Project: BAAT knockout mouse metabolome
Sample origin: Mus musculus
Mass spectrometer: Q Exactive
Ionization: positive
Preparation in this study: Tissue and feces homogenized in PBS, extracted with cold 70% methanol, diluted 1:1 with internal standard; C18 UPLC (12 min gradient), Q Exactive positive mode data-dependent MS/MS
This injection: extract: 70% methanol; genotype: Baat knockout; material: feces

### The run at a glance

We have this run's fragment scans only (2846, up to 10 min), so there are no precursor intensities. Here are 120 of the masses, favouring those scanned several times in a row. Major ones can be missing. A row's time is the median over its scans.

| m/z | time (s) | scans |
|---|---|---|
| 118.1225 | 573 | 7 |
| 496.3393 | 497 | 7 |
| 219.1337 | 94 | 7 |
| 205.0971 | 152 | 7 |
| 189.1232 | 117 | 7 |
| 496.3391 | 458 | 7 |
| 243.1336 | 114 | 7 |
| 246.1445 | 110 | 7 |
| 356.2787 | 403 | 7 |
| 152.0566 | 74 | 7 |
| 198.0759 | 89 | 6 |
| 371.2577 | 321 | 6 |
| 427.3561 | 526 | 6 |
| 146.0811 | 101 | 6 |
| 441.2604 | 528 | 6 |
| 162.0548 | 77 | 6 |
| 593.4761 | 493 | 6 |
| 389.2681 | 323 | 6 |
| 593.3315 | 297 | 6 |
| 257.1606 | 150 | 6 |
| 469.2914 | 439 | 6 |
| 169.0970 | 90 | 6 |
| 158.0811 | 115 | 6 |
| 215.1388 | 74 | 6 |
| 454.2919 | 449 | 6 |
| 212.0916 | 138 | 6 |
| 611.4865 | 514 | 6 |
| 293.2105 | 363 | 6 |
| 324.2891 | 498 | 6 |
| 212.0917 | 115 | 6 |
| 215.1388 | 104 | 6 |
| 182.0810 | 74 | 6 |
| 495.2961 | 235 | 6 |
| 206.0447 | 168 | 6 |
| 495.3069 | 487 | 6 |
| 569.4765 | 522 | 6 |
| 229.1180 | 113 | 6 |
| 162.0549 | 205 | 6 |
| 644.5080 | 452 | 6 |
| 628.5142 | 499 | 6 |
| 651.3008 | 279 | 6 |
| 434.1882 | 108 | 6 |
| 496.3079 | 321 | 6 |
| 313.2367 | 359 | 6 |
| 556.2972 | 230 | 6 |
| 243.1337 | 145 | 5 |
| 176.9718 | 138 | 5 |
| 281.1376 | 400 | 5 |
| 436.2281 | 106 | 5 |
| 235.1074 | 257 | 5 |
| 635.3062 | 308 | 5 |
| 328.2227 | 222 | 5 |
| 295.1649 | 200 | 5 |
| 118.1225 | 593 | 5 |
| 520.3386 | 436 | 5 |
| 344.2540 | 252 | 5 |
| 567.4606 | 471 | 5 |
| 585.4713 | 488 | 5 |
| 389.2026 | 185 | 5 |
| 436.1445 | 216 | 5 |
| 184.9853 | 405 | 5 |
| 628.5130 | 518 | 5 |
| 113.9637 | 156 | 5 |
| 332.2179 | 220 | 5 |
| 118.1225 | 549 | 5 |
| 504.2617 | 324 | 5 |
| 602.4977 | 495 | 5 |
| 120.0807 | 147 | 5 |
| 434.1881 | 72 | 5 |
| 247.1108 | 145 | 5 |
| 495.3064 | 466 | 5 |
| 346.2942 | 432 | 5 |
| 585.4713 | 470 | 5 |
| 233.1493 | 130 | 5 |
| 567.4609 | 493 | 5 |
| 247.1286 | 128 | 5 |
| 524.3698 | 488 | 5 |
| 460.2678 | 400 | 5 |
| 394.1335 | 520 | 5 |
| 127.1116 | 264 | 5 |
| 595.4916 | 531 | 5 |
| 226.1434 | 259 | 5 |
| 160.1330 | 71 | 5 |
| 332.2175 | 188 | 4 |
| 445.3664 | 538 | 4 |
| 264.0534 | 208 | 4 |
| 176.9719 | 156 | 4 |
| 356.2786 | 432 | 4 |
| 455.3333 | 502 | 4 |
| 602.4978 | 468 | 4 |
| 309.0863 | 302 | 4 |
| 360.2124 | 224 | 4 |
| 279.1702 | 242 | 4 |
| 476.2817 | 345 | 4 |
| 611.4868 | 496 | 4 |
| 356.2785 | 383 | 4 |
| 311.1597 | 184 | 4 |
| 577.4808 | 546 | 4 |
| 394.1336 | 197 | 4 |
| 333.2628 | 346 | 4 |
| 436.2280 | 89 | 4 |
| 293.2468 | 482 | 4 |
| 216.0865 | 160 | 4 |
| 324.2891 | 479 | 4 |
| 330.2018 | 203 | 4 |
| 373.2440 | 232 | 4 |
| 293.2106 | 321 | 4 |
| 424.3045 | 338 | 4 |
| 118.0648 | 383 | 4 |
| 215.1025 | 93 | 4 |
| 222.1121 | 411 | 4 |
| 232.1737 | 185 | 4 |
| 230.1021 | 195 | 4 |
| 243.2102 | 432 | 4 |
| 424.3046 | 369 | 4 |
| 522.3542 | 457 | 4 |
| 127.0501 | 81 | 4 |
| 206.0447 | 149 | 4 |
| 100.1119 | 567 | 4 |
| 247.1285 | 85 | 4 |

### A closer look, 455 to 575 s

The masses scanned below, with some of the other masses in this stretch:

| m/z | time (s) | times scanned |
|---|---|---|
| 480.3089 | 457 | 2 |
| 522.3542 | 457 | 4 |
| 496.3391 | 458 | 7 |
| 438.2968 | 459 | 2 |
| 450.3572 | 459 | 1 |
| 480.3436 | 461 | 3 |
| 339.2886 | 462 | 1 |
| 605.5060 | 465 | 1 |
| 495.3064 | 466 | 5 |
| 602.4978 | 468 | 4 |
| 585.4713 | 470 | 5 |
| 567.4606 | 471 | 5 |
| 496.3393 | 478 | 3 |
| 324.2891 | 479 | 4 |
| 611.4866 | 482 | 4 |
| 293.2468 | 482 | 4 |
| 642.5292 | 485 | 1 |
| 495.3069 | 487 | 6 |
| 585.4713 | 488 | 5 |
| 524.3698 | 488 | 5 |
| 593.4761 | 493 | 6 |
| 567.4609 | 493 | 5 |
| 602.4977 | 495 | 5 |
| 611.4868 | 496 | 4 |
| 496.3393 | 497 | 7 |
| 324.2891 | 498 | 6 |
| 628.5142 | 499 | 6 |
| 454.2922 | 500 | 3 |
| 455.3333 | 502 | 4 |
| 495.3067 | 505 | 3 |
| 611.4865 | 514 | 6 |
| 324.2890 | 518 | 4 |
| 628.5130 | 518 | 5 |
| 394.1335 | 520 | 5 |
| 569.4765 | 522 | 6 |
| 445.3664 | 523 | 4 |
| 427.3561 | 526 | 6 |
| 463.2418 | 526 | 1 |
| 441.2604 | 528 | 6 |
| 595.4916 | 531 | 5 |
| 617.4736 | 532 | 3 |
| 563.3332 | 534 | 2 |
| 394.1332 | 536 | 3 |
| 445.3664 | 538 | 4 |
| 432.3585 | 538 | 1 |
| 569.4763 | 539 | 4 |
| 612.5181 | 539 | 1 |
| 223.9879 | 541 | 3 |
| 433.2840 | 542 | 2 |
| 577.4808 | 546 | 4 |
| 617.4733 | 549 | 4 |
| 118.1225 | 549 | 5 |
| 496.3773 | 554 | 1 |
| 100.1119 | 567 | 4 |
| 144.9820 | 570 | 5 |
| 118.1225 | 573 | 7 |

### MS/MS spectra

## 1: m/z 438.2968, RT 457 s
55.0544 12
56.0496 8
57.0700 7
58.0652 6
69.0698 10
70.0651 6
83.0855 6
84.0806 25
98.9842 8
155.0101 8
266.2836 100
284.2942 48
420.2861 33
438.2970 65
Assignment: Level 3: C21H44NO6P | [M+H]+ | LPE O-16:1 or isomer.

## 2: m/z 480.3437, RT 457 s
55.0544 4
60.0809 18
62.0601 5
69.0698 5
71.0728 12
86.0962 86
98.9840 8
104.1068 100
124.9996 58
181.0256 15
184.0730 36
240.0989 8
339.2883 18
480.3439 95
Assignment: Composition C24H51NO6P+; not identified further. Likely class: Glycerophospholipids.

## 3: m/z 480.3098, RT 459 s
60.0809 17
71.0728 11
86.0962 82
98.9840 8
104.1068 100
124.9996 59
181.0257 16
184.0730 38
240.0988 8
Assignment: Lipid: LPC 15:1 (C23H46NO7P, [M+H]+). Double-bond position and branching are not determined.

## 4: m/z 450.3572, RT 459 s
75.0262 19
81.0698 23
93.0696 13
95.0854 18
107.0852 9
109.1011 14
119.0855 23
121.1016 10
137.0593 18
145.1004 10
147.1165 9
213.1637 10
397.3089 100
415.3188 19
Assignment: Assigned product ions: 415.3188 C27H43O3+, 397.3089 C27H41O2+, 137.0593 C8H9O2+, 119.0855 C9H11+, 95.0854 C7H11+, 81.0698 C6H9+. Composition C27H48NO4+; not identified further. Likely class: Steroids and steroid derivatives.

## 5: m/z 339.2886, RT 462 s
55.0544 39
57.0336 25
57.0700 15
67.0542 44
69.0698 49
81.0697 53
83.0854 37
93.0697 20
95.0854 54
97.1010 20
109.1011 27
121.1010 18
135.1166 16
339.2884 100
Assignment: Composition C21H39O3+; not identified further. Possibly formed in the source.

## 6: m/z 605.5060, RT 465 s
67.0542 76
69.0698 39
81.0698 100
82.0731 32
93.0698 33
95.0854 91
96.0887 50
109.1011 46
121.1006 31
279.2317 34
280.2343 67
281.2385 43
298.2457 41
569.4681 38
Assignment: Low-mass fragments fit 109.1011 C8H13+, 95.0854 C7H11+, 81.0698 C6H9+, 69.0698 C5H9+, 67.0542 C5H7+. No confident formula. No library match.

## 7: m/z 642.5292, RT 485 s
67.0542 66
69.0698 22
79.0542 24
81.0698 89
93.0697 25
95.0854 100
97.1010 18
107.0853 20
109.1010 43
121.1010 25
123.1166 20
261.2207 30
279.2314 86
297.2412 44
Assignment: Best ion formula, uncertain: C37H72NO7+.

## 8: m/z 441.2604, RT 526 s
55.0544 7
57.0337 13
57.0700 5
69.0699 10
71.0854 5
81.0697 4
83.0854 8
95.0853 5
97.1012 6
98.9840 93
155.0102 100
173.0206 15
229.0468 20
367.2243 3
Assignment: A weak lead: LPG O-14:1, C20H41O8P, [M+H]+.

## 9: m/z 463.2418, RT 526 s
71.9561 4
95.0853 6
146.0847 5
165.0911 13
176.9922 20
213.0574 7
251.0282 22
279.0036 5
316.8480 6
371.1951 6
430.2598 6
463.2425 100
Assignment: Elutes with scan 8, and together they fit one molecule, C20H41O8P, as [M+H]+ there and [M+Na]+ here. A weak lead: LPG O-14:1, C20H41O8P, [M+Na]+. A better scan would help confirm this.

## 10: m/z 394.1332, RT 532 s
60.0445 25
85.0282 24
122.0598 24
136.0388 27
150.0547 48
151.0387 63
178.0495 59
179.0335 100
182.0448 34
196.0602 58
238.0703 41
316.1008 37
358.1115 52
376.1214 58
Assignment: Losses from the precursor: 2 H2O to 358.1115. Tentatively CC(=O)NC1C(O)CC(O)(C(=O)O)OC1C(OC(C)=O)C(O)COC(C)=O or a related isomer (C15H23NO11, [M+H]+).
Chance of each structure for C15H23NO11 [M+H]+: CC(=O)NC1C(O)CC(O)(C(=O)O)OC1C(OC(C)=O)C(O)COC(C)=O (0.20) | CC(=O)NC1C(O)CC(O)(C(=O)O)OC1C(O)C(COC(C)=O)OC(C)=O (0.14) | CC(=O)NC(C(O)CC(=O)C(=O)O)C(O)C(OC(C)=O)C(O)COC(C)=O (0.06) | CC(=O)NC(C(O)CC(=O)C(=O)O)C(O)C(O)C(COC(C)=O)OC(C)=O (0.04) | not listed (0.56)

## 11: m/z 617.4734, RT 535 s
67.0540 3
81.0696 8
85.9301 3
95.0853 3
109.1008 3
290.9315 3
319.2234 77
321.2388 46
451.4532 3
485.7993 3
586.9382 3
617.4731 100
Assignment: Assigned ions: 321.2388 C18H34NaO3+, 319.2234 C18H32NaO3+, 81.0696 C6H9+. Best ion formula, uncertain: C36H66NaO6+.

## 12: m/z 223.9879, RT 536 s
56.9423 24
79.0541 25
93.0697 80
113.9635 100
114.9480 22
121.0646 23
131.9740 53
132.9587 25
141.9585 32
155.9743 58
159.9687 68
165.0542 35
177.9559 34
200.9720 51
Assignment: Reads as inorganic or metal-containing ion.

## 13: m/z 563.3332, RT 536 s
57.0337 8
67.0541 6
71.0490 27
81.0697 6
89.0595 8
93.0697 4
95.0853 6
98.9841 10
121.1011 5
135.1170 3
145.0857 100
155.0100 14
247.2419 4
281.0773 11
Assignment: Assigned ions: 155.0100 C3H8O5P+, 145.0857 C7H13O3+, 71.0490 C4H7O+. Best ion formula, uncertain: C28H52O9P+.

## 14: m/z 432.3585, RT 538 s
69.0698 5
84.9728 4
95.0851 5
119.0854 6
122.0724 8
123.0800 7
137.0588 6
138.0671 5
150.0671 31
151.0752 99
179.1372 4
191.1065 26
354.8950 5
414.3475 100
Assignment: Losses from the precursor: H2O to 414.3475. Low-mass fragments fit 123.0800 C8H11O+, 119.0854 C9H11+. Candidate ion formulas, none certain: C26H46N3O2+ 0.84. Top candidate: [M+H]+ of C26H45N3O2. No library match.

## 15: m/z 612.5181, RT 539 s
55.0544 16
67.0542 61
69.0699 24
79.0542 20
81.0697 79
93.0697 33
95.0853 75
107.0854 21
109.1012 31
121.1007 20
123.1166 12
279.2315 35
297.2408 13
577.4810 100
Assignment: Losses from the precursor: H2O + NH3 to 577.4810. Best ion formula, uncertain: C36H70NO6+.

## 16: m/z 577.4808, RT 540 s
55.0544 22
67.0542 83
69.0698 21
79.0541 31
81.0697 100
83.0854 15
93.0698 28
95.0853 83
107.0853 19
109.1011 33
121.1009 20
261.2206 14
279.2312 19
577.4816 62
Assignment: Composition C36H65O5+; not identified further. A better scan would help confirm this.

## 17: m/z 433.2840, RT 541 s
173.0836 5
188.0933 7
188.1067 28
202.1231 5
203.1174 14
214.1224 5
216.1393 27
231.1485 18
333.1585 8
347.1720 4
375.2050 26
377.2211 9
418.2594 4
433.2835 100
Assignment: Losses from the precursor: C4H8 to 377.2211. Fragment formulas: 377.2211 C24H29N2O2+, 375.2050 C24H27N2O2+, 333.1585 C21H21N2O2+, 231.1485 C14H19N2O+, 203.1174 C12H15N2O+, 188.1067 C12H14NO+. [M+H]+ of C28H36N2O2, probably CCOc1ccc2c(c1)C(C)=CC(C)(C)N2c1cc(OCC)cc2c1NC(C)(C)C=C2C. Likely class: Quinolines and derivatives.
Chance of each structure for C28H36N2O2 [M+H]+: CCOc1ccc2c(c1)C(C)=CC(C)(C)N2c1cc(OCC)cc2c1NC(C)(C)C=C2C (0.79) | not listed (0.21)

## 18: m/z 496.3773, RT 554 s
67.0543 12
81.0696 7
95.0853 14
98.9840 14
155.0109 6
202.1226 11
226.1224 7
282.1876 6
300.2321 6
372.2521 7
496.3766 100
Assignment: Best ion formula, uncertain: C32H50NO3+.
Chance of each structure for C32H49NO3 [M+H]+: CC(=O)OC1CCC2(CC(C)=NO2)C(=CC=C2CCCC3(C)C2CCC3C(C)C=CC(C)C(C)C)C1 (0.10) | not listed (0.90)

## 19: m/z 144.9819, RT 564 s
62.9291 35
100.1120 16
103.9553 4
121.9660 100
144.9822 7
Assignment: Reads as inorganic or metal-containing ion.

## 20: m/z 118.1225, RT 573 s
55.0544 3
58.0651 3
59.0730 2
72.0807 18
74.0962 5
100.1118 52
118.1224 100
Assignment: Losses from the precursor: H2O to 100.1118, C2H6O to 72.0807. [M+H]+ of C6H15NO, probably N,N-Diethylethanolamine, CCN(CC)CCO. Likely class: Organonitrogen compounds.
Chance of each structure for C6H15NO [M+H]+: N,N-Diethylethanolamine, CCN(CC)CCO (0.89) | not listed (0.11)

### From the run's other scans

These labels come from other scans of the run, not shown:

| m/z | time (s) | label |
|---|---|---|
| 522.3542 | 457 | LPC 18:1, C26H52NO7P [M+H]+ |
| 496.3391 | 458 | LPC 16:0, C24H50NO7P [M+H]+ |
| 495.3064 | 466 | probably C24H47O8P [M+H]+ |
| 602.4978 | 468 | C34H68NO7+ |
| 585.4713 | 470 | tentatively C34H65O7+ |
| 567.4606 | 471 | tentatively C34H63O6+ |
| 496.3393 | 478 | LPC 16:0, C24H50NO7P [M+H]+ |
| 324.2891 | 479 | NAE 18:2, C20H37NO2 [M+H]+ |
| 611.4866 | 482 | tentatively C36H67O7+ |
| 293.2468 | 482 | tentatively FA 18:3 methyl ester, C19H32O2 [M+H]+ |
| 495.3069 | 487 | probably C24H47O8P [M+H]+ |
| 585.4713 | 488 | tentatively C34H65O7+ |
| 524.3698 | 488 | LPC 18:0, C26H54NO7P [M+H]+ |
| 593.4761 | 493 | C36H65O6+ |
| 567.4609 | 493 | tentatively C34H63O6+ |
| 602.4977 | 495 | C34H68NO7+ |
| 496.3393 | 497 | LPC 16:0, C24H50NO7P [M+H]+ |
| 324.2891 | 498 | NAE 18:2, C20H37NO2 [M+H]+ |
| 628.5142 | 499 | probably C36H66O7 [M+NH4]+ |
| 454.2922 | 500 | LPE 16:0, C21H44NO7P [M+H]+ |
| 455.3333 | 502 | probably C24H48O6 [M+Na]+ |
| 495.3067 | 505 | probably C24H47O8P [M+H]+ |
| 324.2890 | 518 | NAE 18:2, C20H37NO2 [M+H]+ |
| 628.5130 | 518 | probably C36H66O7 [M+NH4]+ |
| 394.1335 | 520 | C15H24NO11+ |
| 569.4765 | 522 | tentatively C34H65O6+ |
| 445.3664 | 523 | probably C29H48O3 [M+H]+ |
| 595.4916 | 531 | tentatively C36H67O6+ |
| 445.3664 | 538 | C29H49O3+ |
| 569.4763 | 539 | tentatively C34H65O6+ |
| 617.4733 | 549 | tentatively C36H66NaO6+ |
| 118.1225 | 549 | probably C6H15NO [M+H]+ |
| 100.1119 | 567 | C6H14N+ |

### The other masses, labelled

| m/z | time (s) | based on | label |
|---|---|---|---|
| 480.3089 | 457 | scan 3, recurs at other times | LPC 15:1, C23H46NO7P [M+H]+ (perhaps background, or a peak's tail) |
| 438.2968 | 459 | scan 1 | tentatively LPE O-16:1 or an isomer, C21H44NO6P [M+H]+ |
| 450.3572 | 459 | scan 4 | C27H48NO4+ |
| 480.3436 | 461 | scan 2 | C24H51NO6P+ |
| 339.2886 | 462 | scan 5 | C21H39O3+ |
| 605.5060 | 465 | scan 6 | no label |
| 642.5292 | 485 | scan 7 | tentatively C37H72NO7+ |
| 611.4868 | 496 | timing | probably [M+H]+ of the molecule that gives 628.5142 (C36H66O7) |
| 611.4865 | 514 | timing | probably [M+H]+ of the molecule that gives 628.5130 (C36H66O7) |
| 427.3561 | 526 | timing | probably [M+H-H2O]+ of the molecule that gives 445.3664 (C29H48O3) |
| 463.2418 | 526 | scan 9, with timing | probably [M+Na]+ of the molecule that gives 441.2604 (tentatively LPG O-14:1) |
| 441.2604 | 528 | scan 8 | tentatively LPG O-14:1, C20H41O8P [M+H]+ |
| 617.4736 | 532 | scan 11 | tentatively C36H66NaO6+ |
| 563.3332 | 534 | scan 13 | tentatively C28H52O9P+ |
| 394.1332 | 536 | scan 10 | tentatively CC(=O)NC1C(O)CC(O)(C(=O)O)OC1C(OC(C)=O)C(O)COC(C)=O or an isomer, C15H23NO11 [M+H]+ |
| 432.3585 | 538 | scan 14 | no label |
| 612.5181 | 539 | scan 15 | tentatively C36H70NO6+ |
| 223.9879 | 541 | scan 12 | probably an inorganic or metal-containing ion |
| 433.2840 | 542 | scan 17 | likely CCOc1ccc2c(c1)C(C)=CC(C)(C)N2c1cc(OCC)cc2c1NC(C)(C)C=C2C, C28H36N2O2 [M+H]+, usually a lab contaminant |
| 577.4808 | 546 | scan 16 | probably C36H65O5+ |
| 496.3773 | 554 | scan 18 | tentatively C32H50NO3+ |
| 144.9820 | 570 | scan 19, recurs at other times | probably an inorganic or metal-containing ion (perhaps background, or a peak's tail) |
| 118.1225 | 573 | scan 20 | likely N,N-Diethylethanolamine, C6H15NO [M+H]+, usually a lab contaminant |

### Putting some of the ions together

- At 499 s, 2 masses probably come from one molecule, C36H66O7: 628.5142 [M+NH4]+ and 611.4868 [M+H]+.
- At 518 s, 2 masses probably come from one molecule, C36H66O7: 628.5130 [M+NH4]+ and 611.4865 [M+H]+.
- At 523 s, 2 masses probably come from one molecule, C29H48O3: 445.3664 [M+H]+ and 427.3561 [M+H-H2O]+.
- At 528 s, 2 masses probably come from one molecule, tentatively LPG O-14:1 (C20H41O8P): 441.2604 [M+H]+ and 463.2418 [M+Na]+.